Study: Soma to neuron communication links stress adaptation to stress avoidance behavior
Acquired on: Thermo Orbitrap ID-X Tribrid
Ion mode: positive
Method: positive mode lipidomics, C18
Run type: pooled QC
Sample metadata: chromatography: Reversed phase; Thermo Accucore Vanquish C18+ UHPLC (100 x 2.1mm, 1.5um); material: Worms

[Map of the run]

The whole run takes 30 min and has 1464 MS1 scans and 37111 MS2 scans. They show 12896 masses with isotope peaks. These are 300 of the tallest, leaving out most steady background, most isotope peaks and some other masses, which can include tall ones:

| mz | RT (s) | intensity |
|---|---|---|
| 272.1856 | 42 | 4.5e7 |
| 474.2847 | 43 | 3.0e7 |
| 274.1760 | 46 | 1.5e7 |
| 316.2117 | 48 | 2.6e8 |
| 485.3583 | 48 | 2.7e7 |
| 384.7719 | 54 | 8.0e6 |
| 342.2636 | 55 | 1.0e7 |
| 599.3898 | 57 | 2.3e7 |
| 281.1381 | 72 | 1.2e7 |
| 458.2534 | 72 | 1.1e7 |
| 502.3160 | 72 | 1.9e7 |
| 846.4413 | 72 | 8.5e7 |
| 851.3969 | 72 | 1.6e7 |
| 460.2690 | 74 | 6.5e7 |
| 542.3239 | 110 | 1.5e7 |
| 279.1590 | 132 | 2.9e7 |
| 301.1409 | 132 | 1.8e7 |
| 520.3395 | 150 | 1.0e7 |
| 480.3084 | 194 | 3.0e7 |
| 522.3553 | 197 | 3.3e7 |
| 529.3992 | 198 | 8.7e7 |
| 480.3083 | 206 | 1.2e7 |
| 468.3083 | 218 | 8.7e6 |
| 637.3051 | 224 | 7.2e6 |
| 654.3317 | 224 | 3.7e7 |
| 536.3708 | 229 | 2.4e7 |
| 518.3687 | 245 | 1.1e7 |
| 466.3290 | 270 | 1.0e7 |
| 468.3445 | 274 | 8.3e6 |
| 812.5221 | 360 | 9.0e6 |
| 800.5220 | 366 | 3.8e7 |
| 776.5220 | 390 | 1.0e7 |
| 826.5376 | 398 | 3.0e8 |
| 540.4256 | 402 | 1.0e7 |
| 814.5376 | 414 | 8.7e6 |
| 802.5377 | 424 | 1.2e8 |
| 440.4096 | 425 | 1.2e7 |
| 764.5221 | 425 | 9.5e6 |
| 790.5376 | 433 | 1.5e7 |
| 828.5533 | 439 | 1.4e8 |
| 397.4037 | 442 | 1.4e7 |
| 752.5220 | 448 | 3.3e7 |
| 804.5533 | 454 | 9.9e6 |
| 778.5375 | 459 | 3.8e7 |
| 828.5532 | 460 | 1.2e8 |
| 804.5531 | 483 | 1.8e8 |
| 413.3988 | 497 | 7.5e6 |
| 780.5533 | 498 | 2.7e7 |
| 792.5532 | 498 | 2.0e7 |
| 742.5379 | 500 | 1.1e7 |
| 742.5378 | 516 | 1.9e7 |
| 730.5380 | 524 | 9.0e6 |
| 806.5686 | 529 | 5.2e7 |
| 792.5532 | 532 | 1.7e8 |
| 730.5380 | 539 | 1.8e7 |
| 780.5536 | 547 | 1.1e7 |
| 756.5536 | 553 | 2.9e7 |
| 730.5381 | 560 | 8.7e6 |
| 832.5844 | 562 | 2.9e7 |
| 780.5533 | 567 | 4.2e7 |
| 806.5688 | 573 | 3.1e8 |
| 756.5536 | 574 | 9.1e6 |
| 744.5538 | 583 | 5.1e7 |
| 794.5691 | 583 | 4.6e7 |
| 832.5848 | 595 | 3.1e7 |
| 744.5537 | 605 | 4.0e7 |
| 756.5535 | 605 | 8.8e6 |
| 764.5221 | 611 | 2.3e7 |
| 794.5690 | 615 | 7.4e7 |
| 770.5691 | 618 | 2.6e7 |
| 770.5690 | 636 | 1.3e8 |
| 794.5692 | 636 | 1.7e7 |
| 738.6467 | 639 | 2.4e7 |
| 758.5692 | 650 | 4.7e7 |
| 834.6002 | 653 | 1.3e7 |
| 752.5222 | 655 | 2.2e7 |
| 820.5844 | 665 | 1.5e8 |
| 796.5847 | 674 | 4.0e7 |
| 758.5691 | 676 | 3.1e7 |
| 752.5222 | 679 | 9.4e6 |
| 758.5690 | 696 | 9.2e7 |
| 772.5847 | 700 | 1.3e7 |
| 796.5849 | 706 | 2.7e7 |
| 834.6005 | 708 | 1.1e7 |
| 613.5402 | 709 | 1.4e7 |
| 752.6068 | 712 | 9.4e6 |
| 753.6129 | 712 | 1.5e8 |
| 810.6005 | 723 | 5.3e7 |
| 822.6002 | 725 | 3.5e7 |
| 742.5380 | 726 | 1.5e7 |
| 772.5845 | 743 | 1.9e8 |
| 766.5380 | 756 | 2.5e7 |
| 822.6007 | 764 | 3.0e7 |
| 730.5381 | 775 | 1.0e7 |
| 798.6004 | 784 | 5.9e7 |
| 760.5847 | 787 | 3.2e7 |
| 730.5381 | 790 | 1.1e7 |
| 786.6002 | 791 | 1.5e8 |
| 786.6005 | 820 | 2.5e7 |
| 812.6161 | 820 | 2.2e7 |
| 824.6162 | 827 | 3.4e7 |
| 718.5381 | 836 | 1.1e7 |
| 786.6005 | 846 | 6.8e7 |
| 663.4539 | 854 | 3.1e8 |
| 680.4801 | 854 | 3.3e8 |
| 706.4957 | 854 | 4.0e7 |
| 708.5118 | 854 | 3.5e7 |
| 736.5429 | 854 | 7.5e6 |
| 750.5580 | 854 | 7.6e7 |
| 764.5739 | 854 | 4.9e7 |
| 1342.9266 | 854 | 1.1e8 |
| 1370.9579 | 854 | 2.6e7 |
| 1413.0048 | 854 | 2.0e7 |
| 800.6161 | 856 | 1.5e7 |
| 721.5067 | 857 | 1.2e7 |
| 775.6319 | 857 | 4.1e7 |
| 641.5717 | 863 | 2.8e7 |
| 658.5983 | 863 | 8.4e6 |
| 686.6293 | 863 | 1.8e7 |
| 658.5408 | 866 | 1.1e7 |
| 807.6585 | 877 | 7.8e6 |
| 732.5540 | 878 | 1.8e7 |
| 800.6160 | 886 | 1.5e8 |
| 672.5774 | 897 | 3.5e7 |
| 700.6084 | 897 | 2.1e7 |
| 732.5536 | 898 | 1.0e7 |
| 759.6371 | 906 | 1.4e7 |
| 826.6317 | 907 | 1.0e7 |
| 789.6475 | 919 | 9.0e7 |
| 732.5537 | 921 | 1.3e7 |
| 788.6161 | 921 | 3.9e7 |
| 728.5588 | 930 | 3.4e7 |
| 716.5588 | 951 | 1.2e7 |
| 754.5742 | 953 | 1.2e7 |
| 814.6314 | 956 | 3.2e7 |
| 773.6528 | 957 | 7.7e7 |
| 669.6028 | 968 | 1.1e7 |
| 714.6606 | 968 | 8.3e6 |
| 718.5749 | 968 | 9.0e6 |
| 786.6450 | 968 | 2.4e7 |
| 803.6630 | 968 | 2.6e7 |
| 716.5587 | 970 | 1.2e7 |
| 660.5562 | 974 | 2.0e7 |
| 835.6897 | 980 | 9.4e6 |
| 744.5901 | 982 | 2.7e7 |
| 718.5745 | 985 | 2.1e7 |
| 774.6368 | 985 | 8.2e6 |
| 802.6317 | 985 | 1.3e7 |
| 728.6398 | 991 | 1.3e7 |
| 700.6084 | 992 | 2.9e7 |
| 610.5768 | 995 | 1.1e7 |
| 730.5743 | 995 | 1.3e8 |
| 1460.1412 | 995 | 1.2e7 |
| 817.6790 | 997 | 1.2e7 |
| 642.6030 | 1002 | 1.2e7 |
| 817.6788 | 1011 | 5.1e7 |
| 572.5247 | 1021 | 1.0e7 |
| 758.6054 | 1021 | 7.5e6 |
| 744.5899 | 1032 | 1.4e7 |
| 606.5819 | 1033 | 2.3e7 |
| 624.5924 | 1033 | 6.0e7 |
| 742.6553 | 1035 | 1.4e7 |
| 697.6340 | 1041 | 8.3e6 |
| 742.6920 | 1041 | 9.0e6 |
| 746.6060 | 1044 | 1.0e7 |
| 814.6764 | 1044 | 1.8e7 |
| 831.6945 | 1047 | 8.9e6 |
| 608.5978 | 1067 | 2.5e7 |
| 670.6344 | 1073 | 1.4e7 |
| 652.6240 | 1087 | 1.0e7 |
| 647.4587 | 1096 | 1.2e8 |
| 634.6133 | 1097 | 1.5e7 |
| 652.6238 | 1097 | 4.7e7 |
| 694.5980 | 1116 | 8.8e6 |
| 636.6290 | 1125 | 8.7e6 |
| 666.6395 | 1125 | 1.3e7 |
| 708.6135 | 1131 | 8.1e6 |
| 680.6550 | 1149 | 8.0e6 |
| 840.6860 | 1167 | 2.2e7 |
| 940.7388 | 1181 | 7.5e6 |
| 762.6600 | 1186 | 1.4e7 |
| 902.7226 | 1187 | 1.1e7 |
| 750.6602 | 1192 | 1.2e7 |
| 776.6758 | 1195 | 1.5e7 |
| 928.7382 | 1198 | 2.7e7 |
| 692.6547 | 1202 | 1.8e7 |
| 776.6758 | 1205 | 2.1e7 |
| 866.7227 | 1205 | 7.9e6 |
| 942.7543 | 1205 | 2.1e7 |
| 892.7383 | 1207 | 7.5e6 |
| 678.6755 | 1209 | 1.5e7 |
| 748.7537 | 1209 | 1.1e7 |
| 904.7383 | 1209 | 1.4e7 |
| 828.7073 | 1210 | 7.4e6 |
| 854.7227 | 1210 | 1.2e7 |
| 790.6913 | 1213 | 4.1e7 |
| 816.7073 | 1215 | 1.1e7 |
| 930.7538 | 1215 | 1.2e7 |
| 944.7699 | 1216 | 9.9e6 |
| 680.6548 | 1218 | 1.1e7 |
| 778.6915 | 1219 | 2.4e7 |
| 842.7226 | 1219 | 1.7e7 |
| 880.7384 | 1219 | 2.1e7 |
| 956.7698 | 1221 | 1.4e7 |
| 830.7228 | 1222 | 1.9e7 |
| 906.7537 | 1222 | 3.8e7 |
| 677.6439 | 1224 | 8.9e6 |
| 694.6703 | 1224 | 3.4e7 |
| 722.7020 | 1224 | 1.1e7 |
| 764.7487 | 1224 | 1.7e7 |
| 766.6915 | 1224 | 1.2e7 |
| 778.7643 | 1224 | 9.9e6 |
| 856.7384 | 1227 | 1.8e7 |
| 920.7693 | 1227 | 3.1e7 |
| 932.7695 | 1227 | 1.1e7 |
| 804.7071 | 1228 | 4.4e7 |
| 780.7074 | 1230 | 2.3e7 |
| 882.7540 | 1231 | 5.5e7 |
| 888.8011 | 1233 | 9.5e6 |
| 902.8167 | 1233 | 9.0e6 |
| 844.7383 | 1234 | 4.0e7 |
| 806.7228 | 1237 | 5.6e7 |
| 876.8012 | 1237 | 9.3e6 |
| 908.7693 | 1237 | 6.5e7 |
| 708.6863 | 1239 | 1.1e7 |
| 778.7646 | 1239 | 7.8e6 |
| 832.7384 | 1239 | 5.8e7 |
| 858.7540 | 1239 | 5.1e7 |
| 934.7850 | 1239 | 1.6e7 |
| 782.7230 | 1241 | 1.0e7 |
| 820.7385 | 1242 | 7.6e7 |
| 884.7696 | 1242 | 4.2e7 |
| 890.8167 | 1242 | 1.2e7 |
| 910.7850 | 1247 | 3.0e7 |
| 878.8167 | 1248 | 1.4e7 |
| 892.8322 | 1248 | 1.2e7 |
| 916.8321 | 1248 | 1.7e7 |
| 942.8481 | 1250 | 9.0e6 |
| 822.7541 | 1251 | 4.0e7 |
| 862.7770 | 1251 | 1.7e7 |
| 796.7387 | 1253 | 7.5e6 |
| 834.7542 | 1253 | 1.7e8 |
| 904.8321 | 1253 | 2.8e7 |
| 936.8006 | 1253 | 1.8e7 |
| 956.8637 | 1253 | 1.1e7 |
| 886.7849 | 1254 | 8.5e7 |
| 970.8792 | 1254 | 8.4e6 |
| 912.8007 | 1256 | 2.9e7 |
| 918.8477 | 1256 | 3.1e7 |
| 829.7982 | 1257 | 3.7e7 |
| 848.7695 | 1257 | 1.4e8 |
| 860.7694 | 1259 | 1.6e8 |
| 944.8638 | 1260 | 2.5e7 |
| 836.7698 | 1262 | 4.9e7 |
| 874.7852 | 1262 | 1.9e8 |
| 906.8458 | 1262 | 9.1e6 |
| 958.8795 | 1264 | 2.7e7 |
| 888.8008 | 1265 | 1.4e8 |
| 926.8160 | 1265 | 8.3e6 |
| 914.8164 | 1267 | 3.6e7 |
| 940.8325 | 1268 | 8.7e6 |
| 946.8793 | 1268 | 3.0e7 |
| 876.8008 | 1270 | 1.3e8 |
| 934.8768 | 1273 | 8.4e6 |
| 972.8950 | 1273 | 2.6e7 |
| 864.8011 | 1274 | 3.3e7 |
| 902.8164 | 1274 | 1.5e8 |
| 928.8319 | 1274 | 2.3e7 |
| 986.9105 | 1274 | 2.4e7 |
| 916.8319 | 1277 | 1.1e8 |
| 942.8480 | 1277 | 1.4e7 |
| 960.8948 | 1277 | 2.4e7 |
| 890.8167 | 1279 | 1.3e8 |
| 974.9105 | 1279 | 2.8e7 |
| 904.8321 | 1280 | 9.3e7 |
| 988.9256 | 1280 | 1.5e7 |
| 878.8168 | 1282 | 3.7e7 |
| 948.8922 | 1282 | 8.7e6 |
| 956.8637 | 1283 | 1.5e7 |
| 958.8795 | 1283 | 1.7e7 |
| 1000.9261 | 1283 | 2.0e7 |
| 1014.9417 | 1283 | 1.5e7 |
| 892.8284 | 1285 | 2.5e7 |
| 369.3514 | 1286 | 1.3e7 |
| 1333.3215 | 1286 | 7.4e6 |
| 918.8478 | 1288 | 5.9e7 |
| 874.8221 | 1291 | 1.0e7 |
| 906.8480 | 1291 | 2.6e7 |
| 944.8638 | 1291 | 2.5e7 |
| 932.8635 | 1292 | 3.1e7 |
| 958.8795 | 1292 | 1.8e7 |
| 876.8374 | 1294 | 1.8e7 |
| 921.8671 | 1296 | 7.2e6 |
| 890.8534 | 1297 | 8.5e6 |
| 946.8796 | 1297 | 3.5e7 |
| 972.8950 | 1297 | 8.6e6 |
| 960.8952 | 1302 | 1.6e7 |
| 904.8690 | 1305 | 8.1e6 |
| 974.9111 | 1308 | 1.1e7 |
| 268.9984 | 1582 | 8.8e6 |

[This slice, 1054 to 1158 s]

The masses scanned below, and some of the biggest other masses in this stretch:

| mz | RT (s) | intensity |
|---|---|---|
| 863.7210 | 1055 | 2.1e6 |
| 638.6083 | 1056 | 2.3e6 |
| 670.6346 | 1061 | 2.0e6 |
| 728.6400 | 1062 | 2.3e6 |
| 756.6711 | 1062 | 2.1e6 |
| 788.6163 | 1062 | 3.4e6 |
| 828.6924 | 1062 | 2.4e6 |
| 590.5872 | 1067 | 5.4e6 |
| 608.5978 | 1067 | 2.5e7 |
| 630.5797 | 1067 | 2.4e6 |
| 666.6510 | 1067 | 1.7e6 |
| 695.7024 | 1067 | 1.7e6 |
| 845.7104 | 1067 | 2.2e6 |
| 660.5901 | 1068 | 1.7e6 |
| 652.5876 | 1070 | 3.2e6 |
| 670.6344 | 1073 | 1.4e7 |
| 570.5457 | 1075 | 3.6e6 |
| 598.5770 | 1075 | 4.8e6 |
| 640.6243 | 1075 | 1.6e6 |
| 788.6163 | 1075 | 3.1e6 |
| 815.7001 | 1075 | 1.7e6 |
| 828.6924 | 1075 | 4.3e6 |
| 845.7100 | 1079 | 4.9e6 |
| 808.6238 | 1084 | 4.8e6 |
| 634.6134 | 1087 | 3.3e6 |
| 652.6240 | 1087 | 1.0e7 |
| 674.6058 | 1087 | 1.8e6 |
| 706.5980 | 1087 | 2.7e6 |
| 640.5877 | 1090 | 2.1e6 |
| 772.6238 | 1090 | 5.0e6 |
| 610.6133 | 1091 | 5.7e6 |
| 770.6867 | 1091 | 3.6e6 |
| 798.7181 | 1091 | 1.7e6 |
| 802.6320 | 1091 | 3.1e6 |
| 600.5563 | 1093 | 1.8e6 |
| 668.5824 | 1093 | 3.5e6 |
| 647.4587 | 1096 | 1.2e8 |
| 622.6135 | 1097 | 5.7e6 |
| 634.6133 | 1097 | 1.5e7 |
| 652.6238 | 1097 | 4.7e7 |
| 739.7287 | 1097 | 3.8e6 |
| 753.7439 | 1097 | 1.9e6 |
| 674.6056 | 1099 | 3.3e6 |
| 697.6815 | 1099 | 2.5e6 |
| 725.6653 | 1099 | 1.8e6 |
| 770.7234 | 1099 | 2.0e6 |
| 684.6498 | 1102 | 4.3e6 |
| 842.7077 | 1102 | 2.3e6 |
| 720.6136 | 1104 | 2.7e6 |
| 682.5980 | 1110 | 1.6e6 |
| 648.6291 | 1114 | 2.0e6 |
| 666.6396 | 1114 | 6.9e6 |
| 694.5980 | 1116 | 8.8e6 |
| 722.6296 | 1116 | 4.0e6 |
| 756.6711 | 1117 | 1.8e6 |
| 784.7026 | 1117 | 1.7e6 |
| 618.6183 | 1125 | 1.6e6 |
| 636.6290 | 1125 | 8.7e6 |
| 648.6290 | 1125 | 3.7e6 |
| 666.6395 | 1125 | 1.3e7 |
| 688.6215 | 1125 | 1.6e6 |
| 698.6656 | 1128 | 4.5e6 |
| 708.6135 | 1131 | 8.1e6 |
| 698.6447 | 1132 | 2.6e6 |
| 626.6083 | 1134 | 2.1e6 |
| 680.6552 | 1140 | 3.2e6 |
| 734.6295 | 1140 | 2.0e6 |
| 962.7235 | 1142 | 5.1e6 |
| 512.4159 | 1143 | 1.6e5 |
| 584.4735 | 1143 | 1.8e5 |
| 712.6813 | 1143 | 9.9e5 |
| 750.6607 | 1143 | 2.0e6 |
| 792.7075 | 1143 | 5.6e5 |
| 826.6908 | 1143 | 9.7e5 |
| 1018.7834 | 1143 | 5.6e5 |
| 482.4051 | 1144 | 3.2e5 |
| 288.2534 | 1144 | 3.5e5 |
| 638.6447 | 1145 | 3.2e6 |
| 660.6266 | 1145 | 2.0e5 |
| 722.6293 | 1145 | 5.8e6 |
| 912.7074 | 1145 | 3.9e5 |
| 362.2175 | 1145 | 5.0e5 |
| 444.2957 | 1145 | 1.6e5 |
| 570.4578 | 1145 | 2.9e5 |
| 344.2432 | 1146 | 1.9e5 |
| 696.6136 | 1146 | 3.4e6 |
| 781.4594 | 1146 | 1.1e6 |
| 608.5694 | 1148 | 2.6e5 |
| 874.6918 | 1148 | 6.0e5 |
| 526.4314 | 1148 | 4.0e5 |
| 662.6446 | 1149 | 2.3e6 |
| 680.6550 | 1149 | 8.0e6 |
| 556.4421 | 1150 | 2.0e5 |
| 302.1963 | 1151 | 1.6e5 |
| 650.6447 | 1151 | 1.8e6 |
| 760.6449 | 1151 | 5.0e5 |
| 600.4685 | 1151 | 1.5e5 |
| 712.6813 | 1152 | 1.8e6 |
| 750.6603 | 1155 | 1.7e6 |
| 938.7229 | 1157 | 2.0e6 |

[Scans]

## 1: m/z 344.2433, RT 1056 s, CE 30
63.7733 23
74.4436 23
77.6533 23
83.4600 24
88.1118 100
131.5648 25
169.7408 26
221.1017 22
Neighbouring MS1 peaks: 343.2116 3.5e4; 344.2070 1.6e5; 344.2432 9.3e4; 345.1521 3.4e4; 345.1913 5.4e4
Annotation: Ion formula probably C18H34NO5+. This scan alone may not settle the call. Some main peaks are unassigned, so the spectrum may be mixed. The spectrum may be mixed.

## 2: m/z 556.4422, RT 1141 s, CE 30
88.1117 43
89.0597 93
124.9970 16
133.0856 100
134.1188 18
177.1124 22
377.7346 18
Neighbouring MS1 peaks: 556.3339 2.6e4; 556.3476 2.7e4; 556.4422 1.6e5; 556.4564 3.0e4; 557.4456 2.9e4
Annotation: Composition C28H62NO9+; not identified further. Confidence 1.00. Class: Organooxygen compounds.
Peak formulas, by exact mass: 89.0597 C4H9O2+ | 133.0856 C6H13O3+ | 177.1124 C8H17O4+

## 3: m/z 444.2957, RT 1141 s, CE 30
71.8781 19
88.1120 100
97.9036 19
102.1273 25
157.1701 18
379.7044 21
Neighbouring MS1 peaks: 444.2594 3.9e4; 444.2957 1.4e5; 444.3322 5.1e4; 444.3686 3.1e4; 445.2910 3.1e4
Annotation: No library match. No formula scored well. Small ions: 157.1701 C9H21N2+, 102.1273 C6H16N+, 88.1120 C5H14N+. The spectrum may be mixed.

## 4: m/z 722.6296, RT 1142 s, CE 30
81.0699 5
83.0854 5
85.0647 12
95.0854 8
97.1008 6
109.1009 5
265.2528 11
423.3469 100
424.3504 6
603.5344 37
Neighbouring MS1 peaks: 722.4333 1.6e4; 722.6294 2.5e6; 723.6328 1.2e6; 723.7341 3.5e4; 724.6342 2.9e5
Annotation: Ion C44H84NO6+, likely [M+NH4]+ of C44H80O6; structure open. Confidence 0.97. Class: Glycerolipids.
Peak formulas, by exact mass: 81.0699 C6H9+ | 83.0854 C6H11+ | 85.0647 C5H9O+ | 95.0854 C7H11+ | 97.1008 C7H13+ | 109.1009 C8H13+ | 265.2528 C18H33O+ | 423.3469 C26H47O4+ | 603.5344 C39H71O4+ (loss of C5H13NO2)

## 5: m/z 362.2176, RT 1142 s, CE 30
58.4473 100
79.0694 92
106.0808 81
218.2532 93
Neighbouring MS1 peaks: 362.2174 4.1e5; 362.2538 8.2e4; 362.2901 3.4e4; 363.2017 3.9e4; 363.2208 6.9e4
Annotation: Ion formula probably C17H32NO7+. This scan alone may not settle the call. Some main peaks are unassigned, so the spectrum may be mixed.

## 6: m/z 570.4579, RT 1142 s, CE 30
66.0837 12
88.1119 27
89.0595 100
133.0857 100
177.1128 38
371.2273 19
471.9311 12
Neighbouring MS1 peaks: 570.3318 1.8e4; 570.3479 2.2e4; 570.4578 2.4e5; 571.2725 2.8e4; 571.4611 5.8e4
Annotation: Composition C29H64NO9+; not identified further. Confidence 0.97. Class: Organooxygen compounds.
Peak formulas, by exact mass: 89.0595 C4H9O2+ | 133.0857 C6H13O3+ | 177.1128 C8H17O4+ | 371.2273 C16H35O9+ (loss of C13H29N)

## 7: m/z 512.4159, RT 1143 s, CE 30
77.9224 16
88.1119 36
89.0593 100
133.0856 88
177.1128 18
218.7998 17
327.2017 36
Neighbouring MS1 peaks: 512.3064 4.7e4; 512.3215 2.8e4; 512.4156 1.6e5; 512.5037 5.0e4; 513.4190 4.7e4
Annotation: Composition C26H58NO8+; not identified further. Confidence 0.99. Class: Organooxygen compounds.
Peak formulas, by exact mass: 89.0593 C4H9O2+ | 133.0856 C6H13O3+ | 177.1128 C8H17O4+ | 327.2017 C14H31O8+ (loss of C12H27N)

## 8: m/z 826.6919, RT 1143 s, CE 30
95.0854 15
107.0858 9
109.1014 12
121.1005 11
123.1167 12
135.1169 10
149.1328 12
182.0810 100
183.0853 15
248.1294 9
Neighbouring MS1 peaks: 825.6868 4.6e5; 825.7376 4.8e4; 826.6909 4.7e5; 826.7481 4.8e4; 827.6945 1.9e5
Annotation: Ion formula probably C52H92NO6+. The call may need more than this one scan. Confidence 0.79.
Peak formulas, by exact mass: 95.0854 C7H11+ | 107.0858 C8H11+ | 109.1014 C8H13+ | 121.1005 C9H13+ | 123.1167 C9H15+ | 135.1169 C10H15+ | 149.1328 C11H17+ | 182.0810 C9H12NO3+

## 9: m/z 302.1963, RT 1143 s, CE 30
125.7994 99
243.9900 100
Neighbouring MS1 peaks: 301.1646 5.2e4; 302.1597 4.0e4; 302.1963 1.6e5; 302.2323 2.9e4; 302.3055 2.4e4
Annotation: Ion formula probably C15H28NO5+. This scan alone may not settle the call.

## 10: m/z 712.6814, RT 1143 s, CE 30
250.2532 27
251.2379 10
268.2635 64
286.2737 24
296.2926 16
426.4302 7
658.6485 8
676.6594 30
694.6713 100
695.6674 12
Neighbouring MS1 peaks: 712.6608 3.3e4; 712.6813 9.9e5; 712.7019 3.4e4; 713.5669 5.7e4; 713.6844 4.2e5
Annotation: Ion C44H90NO5+, likely [M+H]+ of C44H89NO5; structure open. Confidence 0.99. Class: Sphingolipids.
Peak formulas, by exact mass: 250.2532 C17H32N+ | 268.2635 C17H34NO+ | 286.2737 C17H36NO2+ | 426.4302 C27H56NO2+ | 658.6485 C44H84NO2+ (loss of 3 H2O) | 676.6594 C44H86NO3+ (loss of 2 H2O) | 694.6713 C44H88NO4+ (loss of H2O)

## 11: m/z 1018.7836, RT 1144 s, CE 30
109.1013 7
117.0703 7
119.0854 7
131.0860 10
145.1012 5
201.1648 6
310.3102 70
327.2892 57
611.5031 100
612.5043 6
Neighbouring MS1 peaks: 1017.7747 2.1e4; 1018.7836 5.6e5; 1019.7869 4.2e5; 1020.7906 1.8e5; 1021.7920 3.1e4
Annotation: Ion C60H109NO9P+, likely [M+H]+ of C60H108NO9P; structure open. Confidence 0.96. Class: Glycerophospholipids.
Candidates for C60H108NO9P [M+H]+, with the chance of each: CCC=CCC=CCC=CCC=CCC=CCCCC(=O)OC(COC(=O)CCCCCCCCCCCCCCCC)COP(=O)(O)OCCNC(=O)CCCCCCCCCCCCCCCCC 0.27 | CCC=CCC=CCC=CCC=CCC=CCCCC(=O)OCC(COP(=O)(O)OCCNC(=O)CCCCCCCCCCCCCCCCC)OC(=O)CCCCCCCCCCCCCCCC 0.22 | none of these 0.51
Peak formulas, by exact mass: 109.1013 C8H13+ | 117.0703 C9H9+ | 119.0854 C9H11+ | 131.0860 C10H11+ | 145.1012 C11H13+ | 310.3102 C20H40NO+ | 327.2892 C20H39O3+ | 611.5031 C40H67O4+

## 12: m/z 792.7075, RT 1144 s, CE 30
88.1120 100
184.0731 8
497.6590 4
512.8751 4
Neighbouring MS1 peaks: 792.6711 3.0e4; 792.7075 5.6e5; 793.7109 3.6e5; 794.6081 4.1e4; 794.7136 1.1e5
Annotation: Ion formula probably C49H94NO6+. Confidence 0.85.
Peak formulas, by exact mass: 88.1120 C5H14N+

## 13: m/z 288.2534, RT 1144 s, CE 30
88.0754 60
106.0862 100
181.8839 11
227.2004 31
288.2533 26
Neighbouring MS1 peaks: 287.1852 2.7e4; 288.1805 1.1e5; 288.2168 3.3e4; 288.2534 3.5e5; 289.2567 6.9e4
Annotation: Lauryl diethanolamide, CCCCCCCCCCCC(=O)N(CCO)CCO or a close isomer (C16H33NO3, [M+H]+). Confidence 0.99. Class: Fatty Acyls.
Candidates for C16H33NO3 [M+H]+, with the chance of each: Lauryl diethanolamide, CCCCCCCCCCCC(=O)N(CCO)CCO 0.16 | none of these 0.84
Peak formulas, by exact mass: 88.0754 C4H10NO+ | 106.0862 C4H12NO2+ (loss of C12H22O) | 227.2004 C14H27O2+ (loss of C2H7NO) | 288.2533 precursor

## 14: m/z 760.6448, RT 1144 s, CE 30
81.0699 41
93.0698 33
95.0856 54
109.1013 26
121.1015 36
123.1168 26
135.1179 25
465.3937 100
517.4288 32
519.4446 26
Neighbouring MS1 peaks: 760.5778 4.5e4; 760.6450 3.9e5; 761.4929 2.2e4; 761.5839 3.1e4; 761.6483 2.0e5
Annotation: Composition C47H86NO6+; not identified further. Confidence 0.99. Class: Glycerolipids.
Peak formulas, by exact mass: 81.0699 C6H9+ | 93.0698 C7H9+ | 95.0856 C7H11+ | 109.1013 C8H13+ | 121.1015 C9H13+ | 123.1168 C9H15+ | 465.3937 C29H53O4+

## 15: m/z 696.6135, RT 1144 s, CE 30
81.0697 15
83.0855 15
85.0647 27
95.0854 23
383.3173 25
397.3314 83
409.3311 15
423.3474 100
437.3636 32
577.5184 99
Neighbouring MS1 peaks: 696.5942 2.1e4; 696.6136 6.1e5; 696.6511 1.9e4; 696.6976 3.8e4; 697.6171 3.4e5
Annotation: Ion formula probably C42H82NO6+.
Peak formulas, by exact mass: 81.0697 C6H9+ | 83.0855 C6H11+ | 85.0647 C5H9O+ | 95.0854 C7H11+ | 397.3314 C24H45O4+ | 409.3311 C25H45O4+ | 423.3474 C26H47O4+ | 577.5184 C37H69O4+ (loss of C5H13NO2)

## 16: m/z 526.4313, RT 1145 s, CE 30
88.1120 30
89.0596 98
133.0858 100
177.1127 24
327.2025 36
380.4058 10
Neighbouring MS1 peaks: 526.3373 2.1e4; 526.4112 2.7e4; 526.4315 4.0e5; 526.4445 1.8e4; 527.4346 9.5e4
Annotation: Composition C27H60NO8+; not identified further. Confidence 0.99. Class: Organooxygen compounds.

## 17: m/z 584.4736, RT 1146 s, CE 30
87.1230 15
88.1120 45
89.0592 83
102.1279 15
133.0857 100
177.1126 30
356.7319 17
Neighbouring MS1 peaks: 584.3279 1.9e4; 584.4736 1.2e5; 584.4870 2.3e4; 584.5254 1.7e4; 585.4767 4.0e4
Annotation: Composition C30H66NO9+; not identified further. Confidence 0.97. Class: Organooxygen compounds.
Peak formulas, by exact mass: 89.0592 C4H9O2+ | 133.0857 C6H13O3+ | 177.1126 C8H17O4+

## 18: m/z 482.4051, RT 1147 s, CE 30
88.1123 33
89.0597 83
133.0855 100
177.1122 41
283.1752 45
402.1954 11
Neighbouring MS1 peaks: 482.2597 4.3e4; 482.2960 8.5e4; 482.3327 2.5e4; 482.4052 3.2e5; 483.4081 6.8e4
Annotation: Composition C25H56NO7+; not identified further. Confidence 0.98. Class: Organooxygen compounds.
Peak formulas, by exact mass: 283.1752 C12H27O7+ (loss of C13H29N)

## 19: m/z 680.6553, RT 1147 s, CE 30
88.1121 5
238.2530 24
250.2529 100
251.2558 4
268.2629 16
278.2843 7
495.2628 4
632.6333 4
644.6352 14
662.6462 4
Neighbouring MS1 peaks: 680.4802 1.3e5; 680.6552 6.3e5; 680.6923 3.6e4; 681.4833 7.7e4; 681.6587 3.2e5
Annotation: Ion C43H86NO4+, likely [M+H]+ of C43H85NO4; structure open. Confidence 0.99. Class: Sphingolipids.
Peak formulas, by exact mass: 88.1121 C5H14N+ | 238.2530 C16H32N+ | 250.2529 C17H32N+ | 268.2629 C17H34NO+ | 278.2843 C19H36N+ | 632.6333 C42H82NO2+ (loss of CH4O2)

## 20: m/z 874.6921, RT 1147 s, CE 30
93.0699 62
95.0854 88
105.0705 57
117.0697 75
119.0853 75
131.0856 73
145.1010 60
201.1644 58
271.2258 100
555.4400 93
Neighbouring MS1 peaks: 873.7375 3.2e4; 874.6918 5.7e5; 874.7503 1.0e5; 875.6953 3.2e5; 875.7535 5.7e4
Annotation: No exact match. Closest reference: TG 56:10 ([M+NH4]+ 916.7389), shifted by -42.0470 (-C3H6). 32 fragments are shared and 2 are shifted. Formula C56H88O6, [M+NH4]+. Suggests C3H6 fewer (shorter chain). Treat the relationship as a lead only.
Peak formulas, by exact mass: 93.0699 C7H9+ | 95.0854 C7H11+ | 105.0705 C8H9+ | 117.0697 C9H9+ | 119.0853 C9H11+ | 131.0856 C10H11+ | 145.1010 C11H13+ | 201.1644 C15H21+ | 271.2258 C16H31O3+ | 555.4400 C36H59O4+

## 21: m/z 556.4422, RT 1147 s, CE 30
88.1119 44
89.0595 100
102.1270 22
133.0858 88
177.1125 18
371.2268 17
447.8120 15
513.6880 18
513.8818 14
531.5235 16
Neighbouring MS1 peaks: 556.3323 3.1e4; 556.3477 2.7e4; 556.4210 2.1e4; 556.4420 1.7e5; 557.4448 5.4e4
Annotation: Composition C28H62NO9+; not identified further. Confidence 1.00. Class: Organooxygen compounds.
Peak formulas, by exact mass: 89.0595 C4H9O2+ | 133.0858 C6H13O3+ | 177.1125 C8H17O4+ | 371.2268 C16H35O9+ (loss of C12H27N)

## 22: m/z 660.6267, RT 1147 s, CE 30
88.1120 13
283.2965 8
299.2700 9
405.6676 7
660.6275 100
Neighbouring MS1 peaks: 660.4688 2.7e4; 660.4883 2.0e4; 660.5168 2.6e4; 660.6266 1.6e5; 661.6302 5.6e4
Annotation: [M+Na]+ of Cer 41:0;O2, C41H83NO3. This ion alone may not settle the call. Confidence 0.93.
Peak formulas, by exact mass: 88.1120 C5H14N+ | 660.6275 precursor

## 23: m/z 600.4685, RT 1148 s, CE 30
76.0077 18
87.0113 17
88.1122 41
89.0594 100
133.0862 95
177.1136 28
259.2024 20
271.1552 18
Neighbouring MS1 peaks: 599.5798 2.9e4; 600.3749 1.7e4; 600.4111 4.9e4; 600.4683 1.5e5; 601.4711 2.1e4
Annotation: Composition C30H66NO10+; not identified further. Confidence 0.90. Class: Organooxygen compounds.
Peak formulas, by exact mass: 89.0594 C4H9O2+ | 133.0862 C6H13O3+ | 177.1136 C11H15NO+•

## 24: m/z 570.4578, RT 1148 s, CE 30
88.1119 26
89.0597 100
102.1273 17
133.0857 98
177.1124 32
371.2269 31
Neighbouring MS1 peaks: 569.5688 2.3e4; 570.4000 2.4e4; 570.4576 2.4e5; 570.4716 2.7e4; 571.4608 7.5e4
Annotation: Composition C29H64NO9+; not identified further. Confidence 0.97. Class: Organooxygen compounds.
Peak formulas, by exact mass: 89.0597 C4H9O2+ | 133.0857 C6H13O3+ | 177.1124 C8H17O4+ | 371.2269 C16H35O9+ (loss of C13H29N)

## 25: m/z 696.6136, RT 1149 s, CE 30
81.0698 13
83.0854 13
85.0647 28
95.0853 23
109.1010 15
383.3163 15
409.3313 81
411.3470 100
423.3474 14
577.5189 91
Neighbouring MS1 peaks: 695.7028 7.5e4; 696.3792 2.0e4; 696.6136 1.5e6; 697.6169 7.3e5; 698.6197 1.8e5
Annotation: Level 3: TG 39:1 | C42H78O6 | [M+NH4]+.
Peak formulas, by exact mass: 81.0698 C6H9+ | 83.0854 C6H11+ | 85.0647 C5H9O+ | 95.0853 C7H11+ | 109.1010 C8H13+ | 409.3313 C25H45O4+ | 411.3470 C25H47O4+ | 423.3474 C26H47O4+ | 577.5189 C37H69O4+ (loss of C5H13NO2)

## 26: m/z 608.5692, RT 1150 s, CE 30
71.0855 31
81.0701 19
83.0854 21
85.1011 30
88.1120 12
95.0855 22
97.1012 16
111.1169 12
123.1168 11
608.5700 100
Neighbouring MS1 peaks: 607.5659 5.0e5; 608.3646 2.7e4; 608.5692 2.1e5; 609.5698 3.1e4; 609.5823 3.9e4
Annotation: Ion formula probably C39H75O4+.

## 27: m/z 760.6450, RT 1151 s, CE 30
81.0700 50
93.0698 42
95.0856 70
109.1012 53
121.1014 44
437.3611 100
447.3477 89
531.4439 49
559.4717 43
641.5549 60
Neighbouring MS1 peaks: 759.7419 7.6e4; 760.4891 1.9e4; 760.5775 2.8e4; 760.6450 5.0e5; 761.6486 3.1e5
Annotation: Composition C47H86NO6+; not identified further. Confidence 0.97. Class: Glycerolipids.
Peak formulas, by exact mass: 81.0700 C6H9+ | 93.0698 C7H9+ | 95.0856 C7H11+ | 109.1012 C8H13+ | 121.1014 C9H13+ | 437.3611 C27H49O4+ | 559.4717 C36H63O4+

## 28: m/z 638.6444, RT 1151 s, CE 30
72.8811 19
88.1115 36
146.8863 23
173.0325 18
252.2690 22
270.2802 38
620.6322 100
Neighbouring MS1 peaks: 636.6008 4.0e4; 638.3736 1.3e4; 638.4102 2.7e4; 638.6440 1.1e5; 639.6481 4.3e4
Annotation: Comes out with scan 22, and the two masses fit one molecule, C41H83NO3, as [M+Na]+ there and [M+H]+ here. The ion is then C41H84NO3+.
Peak formulas, by exact mass: 88.1115 C5H14N+ | 252.2690 C17H34N+ | 620.6322 C41H82NO2+ (loss of H2O)

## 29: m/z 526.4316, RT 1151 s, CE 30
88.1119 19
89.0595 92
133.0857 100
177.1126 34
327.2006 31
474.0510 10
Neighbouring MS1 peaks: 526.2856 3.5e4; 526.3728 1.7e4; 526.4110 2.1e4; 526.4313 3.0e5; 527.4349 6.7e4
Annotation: Ion C27H60NO8+, likely [M+NH4]+ of C27H56O8; structure open. Confidence 0.97. Class: Organooxygen compounds.
Candidates for C27H56O8 [M+NH4]+, with the chance of each: CCCCCCCCCCCCCOCCOCCOCCOCCOCCOCCOCCO 0.19 | CCCCCCCCCCCC(C)OCCOCCOCCOCCOCCOCCOCCO (in silico) 0.10 | none of these 0.71
Peak formulas, by exact mass: 327.2006 C14H31O8+ (loss of C13H29N)

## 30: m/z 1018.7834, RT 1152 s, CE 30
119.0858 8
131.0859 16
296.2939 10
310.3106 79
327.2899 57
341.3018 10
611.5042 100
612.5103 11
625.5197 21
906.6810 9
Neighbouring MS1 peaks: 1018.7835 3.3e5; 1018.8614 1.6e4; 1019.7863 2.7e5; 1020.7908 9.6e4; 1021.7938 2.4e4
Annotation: Ion C60H109NO9P+, likely [M+H]+ of C60H108NO9P; structure open. Confidence 0.96. Class: Glycerophospholipids.
Candidates for C60H108NO9P [M+H]+, with the chance of each: CCC=CCC=CCC=CCC=CCC=CCCCC(=O)OC(COC(=O)CCCCCCCCCCCCCCCC)COP(=O)(O)OCCNC(=O)CCCCCCCCCCCCCCCCC 0.27 | CCC=CCC=CCC=CCC=CCC=CCCCC(=O)OCC(COP(=O)(O)OCCNC(=O)CCCCCCCCCCCCCCCCC)OC(=O)CCCCCCCCCCCCCCCC 0.22 | none of these 0.51
Peak formulas, by exact mass: 119.0858 C9H11+ | 131.0859 C10H11+ | 296.2939 C19H38NO+ | 310.3106 C20H40NO+ | 625.5197 C41H69O4+

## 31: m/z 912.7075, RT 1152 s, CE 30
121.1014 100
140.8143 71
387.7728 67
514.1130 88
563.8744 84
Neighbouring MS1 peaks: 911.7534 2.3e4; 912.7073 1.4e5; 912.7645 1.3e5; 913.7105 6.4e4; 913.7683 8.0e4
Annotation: Composition C59H94NO6+; not identified further. This scan alone may not settle the call. Some main peaks are unassigned, so the spectrum may be mixed.

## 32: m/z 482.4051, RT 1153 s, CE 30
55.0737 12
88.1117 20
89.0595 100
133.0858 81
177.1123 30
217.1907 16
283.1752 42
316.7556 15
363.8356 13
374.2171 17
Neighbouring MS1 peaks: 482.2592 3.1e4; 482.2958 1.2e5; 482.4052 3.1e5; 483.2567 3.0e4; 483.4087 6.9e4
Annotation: Ion C25H56NO7+, likely [M+NH4]+ of C25H52O7; structure open. Confidence 0.91. Class: Organooxygen compounds.
Candidates for C25H52O7 [M+NH4]+, with the chance of each: CCCCCCCCCCCCCOCCOCCOCCOCCOCCOCCO 0.28 | CCCCCCCCCCCC(C)OCCOCCOCCOCCOCCOCCO (in silico) 0.06 | none of these 0.66
Peak formulas, by exact mass: 283.1752 C12H27O7+ (loss of C13H29N)

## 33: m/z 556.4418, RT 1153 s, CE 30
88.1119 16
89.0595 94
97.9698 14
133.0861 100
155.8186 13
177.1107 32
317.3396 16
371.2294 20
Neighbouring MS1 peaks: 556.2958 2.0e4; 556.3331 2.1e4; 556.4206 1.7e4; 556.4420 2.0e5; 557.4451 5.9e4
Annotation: Likely Octaethylene glycol monododecyl ether, CCCCCCCCCCCCOCCOCCOCCOCCOCCOCCOCCOCCO or a close isomer (C28H58O9, [M+NH4]+). Confidence 0.73. Class: Organooxygen compounds.
Peak formulas, by exact mass: 89.0595 C4H9O2+ | 133.0861 C6H13O3+

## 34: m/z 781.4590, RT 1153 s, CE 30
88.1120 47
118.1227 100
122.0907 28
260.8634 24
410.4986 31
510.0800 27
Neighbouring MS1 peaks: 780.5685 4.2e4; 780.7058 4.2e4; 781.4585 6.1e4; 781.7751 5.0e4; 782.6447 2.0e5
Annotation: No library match. No formula scored well. Small ions: 118.1227 C6H16NO+, 88.1120 C5H14N+. The spectrum may be mixed.

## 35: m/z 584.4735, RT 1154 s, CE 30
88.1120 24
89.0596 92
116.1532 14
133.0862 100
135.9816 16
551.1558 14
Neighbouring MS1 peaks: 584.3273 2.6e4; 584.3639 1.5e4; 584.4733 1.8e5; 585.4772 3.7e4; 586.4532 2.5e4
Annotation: Ion formula probably C30H66NO9+. Confidence 0.69.
Peak formulas, by exact mass: 89.0596 C4H9O2+ | 133.0862 C6H13O3+

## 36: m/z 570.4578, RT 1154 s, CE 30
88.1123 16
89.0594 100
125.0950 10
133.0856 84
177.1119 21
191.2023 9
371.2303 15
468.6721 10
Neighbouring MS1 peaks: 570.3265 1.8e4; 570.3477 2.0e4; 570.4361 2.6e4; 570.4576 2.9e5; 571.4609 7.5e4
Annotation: Ion C29H64NO9+, likely [M+NH4]+ of C29H60O9; structure open. Confidence 0.94. Class: Organooxygen compounds.
Candidates for C29H60O9 [M+NH4]+, with the chance of each: CCCCCCCCCCCC(C)OCCOCCOCCOCCOCCOCCOCCOCCO 0.26 | CCCCCCCCCCCCCOCCOCCOCCOCCOCCOCCOCCOCCO 0.14 | CCCCCCCCCCC(CC)OCCOCCOCCOCCOCCOCCOCCOCCO (in silico) 0.04 | CCCCCCC(CCCCCC)OCCOCCOCCOCCOCCOCCOCCOCCO (in silico) 0.03 | none of these 0.53
Peak formulas, by exact mass: 89.0594 C4H9O2+ | 125.0950 C8H13O+ | 133.0856 C6H13O3+ | 177.1119 C8H17O4+

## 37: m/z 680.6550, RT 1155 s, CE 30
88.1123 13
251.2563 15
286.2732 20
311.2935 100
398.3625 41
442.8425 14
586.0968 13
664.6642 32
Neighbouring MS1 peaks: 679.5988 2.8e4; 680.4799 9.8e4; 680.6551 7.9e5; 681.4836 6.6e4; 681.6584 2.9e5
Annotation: Ion formula probably C43H86NO4+. Confidence 0.71.
Candidates for C43H86NO4 [M]+, with the chance of each: ethyl-methyl-bis(2-octadecanoyloxyethyl)azanium, CCCCCCCCCCCCCCCCCC(=O)OCC[N+](C)(CC)CCOC(=O)CCCCCCCCCCCCCCCCC 0.15 | none of these 0.85
Peak formulas, by exact mass: 88.1123 C5H14N+ | 286.2732 C17H36NO2+ | 311.2935 C20H39O2+ | 398.3625 C24H48NO3+

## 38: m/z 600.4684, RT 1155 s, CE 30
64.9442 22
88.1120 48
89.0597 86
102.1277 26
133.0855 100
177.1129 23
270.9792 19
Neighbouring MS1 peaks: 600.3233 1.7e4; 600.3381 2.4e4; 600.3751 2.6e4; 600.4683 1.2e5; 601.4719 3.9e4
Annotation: Composition C30H66NO10+; not identified further. Confidence 0.90. Class: Organooxygen compounds.
Peak formulas, by exact mass: 89.0597 C4H9O2+ | 133.0855 C6H13O3+

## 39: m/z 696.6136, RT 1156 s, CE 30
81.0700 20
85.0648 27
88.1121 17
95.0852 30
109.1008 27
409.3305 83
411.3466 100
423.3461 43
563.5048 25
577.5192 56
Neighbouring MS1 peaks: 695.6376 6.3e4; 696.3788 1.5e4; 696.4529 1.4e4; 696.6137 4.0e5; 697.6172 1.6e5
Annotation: Composition C42H82NO6+; not identified further. Confidence 0.99. Class: Glycerolipids.
Peak formulas, by exact mass: 81.0700 C6H9+ | 85.0648 C5H9O+ | 95.0852 C7H11+ | 109.1008 C8H13+ | 409.3305 C25H45O4+ | 411.3466 C25H47O4+ | 423.3461 C26H47O4+ | 563.5048 C39H65NO+• | 577.5192 C37H69O4+ (loss of C5H13NO2)

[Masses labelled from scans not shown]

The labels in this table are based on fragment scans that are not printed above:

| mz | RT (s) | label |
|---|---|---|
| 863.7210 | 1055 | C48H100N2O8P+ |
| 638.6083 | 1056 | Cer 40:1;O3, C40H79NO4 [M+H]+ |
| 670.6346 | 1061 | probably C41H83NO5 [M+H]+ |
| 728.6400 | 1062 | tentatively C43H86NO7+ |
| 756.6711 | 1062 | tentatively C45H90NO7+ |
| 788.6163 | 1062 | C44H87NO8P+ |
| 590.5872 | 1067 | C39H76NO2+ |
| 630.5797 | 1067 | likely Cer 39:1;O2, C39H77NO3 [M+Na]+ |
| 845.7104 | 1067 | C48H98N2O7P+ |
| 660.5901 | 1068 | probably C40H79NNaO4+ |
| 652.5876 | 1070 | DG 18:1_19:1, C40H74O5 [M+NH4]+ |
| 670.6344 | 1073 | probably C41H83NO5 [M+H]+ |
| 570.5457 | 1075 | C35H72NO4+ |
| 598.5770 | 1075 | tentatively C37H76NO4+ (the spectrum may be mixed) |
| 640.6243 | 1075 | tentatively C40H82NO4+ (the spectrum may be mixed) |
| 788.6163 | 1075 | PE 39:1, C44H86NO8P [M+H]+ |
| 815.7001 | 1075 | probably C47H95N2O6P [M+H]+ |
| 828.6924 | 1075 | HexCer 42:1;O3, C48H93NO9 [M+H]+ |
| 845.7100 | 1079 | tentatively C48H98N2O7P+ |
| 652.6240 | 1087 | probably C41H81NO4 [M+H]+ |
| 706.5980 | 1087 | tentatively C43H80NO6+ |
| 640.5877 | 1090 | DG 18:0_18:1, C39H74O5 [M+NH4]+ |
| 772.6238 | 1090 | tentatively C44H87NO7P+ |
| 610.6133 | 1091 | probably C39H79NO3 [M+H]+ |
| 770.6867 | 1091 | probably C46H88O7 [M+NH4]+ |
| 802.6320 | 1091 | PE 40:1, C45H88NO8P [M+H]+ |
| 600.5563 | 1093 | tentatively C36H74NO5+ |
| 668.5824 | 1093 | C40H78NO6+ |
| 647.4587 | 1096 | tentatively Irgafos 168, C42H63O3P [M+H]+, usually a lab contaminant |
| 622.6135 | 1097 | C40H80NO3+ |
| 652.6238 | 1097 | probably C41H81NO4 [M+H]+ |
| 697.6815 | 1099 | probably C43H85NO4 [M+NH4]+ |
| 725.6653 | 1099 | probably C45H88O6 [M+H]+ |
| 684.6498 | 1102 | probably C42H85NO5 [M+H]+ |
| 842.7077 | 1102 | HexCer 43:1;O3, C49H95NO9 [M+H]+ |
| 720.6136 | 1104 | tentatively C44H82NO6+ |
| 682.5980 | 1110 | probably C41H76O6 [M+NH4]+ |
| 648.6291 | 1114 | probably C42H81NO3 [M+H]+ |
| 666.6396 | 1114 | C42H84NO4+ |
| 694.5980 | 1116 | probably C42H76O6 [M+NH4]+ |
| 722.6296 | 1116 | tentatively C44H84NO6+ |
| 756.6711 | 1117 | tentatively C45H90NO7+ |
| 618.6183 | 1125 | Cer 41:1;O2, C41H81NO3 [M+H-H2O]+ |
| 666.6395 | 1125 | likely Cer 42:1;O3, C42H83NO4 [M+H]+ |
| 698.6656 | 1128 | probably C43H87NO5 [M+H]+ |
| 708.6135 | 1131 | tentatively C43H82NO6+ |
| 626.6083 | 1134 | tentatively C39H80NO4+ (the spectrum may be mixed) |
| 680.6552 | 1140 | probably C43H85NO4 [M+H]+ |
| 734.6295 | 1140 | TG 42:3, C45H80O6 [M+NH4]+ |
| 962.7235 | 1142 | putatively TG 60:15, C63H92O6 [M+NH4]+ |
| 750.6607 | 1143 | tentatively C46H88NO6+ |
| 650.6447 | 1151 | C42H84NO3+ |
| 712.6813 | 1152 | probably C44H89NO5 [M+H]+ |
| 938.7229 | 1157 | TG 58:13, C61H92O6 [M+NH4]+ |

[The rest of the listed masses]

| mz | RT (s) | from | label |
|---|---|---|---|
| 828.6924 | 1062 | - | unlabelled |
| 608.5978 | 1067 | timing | probably [M+H]+ of the molecule that gives 630.5797 (likely Cer 39:1;O2) |
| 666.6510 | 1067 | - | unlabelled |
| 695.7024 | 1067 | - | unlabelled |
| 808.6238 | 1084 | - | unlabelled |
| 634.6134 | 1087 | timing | probably [M+H-H2O]+ of the molecule that gives 652.6240 (C41H81NO4) |
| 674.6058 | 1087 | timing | probably [M+Na]+ of the molecule that gives 652.6240 (C41H81NO4) |
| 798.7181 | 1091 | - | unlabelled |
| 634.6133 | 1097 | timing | probably [M+H-H2O]+ of the molecule that gives 652.6238 (C41H81NO4) |
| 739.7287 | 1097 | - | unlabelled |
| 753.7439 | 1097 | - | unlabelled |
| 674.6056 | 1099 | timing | probably [M+Na]+ of the molecule that gives 652.6238 (C41H81NO4) |
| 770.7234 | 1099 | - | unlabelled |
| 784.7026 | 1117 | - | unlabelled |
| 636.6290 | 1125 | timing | probably [M+H]+ of the molecule that gives 618.6183 (Cer 41:1;O2) |
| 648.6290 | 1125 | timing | probably [M+H-H2O]+ of the molecule that gives 666.6395 (likely Cer 42:1;O3) |
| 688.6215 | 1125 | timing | probably [M+Na]+ of the molecule that gives 666.6395 (likely Cer 42:1;O3) |
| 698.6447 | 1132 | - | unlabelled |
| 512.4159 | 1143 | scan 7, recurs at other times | C26H58NO8+ (perhaps background, or a peak's tail) |
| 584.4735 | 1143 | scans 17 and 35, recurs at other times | C30H66NO9+ (perhaps background, or a peak's tail) |
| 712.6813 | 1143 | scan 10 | probably C44H89NO5 [M+H]+ |
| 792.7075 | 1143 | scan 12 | tentatively C49H94NO6+ |
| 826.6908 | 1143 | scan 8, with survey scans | probably an isotope peak of 825.6868, and not the ion that its scan alone suggests |
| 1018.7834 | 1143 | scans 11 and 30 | probably C60H108NO9P [M+H]+ |
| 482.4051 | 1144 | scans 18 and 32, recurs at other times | probably C25H52O7 [M+NH4]+ (perhaps background, or a peak's tail) |
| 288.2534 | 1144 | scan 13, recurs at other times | Lauryl diethanolamide or an isomer, C16H33NO3 [M+H]+, usually a lab contaminant (perhaps background, or a peak's tail) |
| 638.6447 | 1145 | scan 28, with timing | probably [M+H]+ of the molecule that gives 660.6266 (likely Cer 41:0;O2) |
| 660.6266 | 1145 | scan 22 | likely Cer 41:0;O2, C41H83NO3 [M+Na]+ |
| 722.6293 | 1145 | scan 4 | probably C44H80O6 [M+NH4]+ |
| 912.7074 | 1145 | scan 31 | probably C59H94NO6+ (the spectrum may be mixed) |
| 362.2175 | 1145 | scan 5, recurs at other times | tentatively C17H32NO7+ (the spectrum may be mixed) (perhaps background, or a peak's tail) |
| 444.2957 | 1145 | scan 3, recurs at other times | unlabelled (perhaps background, or a peak's tail) |
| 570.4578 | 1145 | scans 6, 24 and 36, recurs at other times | probably C29H60O9 [M+NH4]+ (perhaps background, or a peak's tail) |
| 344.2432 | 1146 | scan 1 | tentatively C18H34NO5+ (the spectrum may be mixed) |
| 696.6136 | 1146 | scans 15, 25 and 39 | TG 39:1, C42H78O6 [M+NH4]+ |
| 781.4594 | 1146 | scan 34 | unlabelled |
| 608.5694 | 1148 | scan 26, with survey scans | probably an isotope peak of 607.5659 |
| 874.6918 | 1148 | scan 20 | probably C56H88O6 [M+NH4]+ |
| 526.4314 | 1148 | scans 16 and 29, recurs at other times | probably C27H56O8 [M+NH4]+ (perhaps background, or a peak's tail) |
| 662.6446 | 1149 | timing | probably [M+H-H2O]+ of the molecule that gives 680.6550 (C43H85NO4) |
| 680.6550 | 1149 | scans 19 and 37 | probably C43H85NO4 [M+H]+ |
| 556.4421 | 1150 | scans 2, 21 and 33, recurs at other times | likely Octaethylene glycol monododecyl ether or an isomer, C28H58O9 [M+NH4]+, usually a lab contaminant (perhaps background, or a peak's tail) |
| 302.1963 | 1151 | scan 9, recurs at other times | tentatively C15H28NO5+ (perhaps background, or a peak's tail) |
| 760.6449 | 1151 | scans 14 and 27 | C47H86NO6+ |
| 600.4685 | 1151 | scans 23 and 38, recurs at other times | C30H66NO10+ (perhaps background, or a peak's tail) |
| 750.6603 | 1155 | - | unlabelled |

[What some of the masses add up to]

- At 1067 s, 2 masses probably come from one molecule, likely Cer 39:1;O2 (C39H77NO3): 630.5797 [M+Na]+ and 608.5978 [M+H]+.
- At 1087 s, 3 masses probably come from one molecule, C41H81NO4: 652.6240 [M+H]+, 674.6058 [M+Na]+ and 634.6134 [M+H-H2O]+.
- At 1097 s, 3 masses probably come from one molecule, C41H81NO4: 652.6238 [M+H]+, 674.6056 [M+Na]+ and 634.6133 [M+H-H2O]+.
- At 1125 s, 3 masses probably come from one molecule, likely Cer 42:1;O3 (C42H83NO4): 666.6395 [M+H]+, 688.6215 [M+Na]+ and 648.6290 [M+H-H2O]+.
- At 1125 s, 2 masses probably come from one molecule, Cer 41:1;O2 (C41H81NO3): 618.6183 [M+H-H2O]+ and 636.6290 [M+H]+.
- At 1145 s, 2 masses probably come from one molecule, likely Cer 41:0;O2 (C41H83NO3): 660.6266 [M+Na]+ and 638.6447 [M+H]+.
- At 1149 s, 2 masses probably come from one molecule, C43H85NO4: 680.6550 [M+H]+ and 662.6446 [M+H-H2O]+.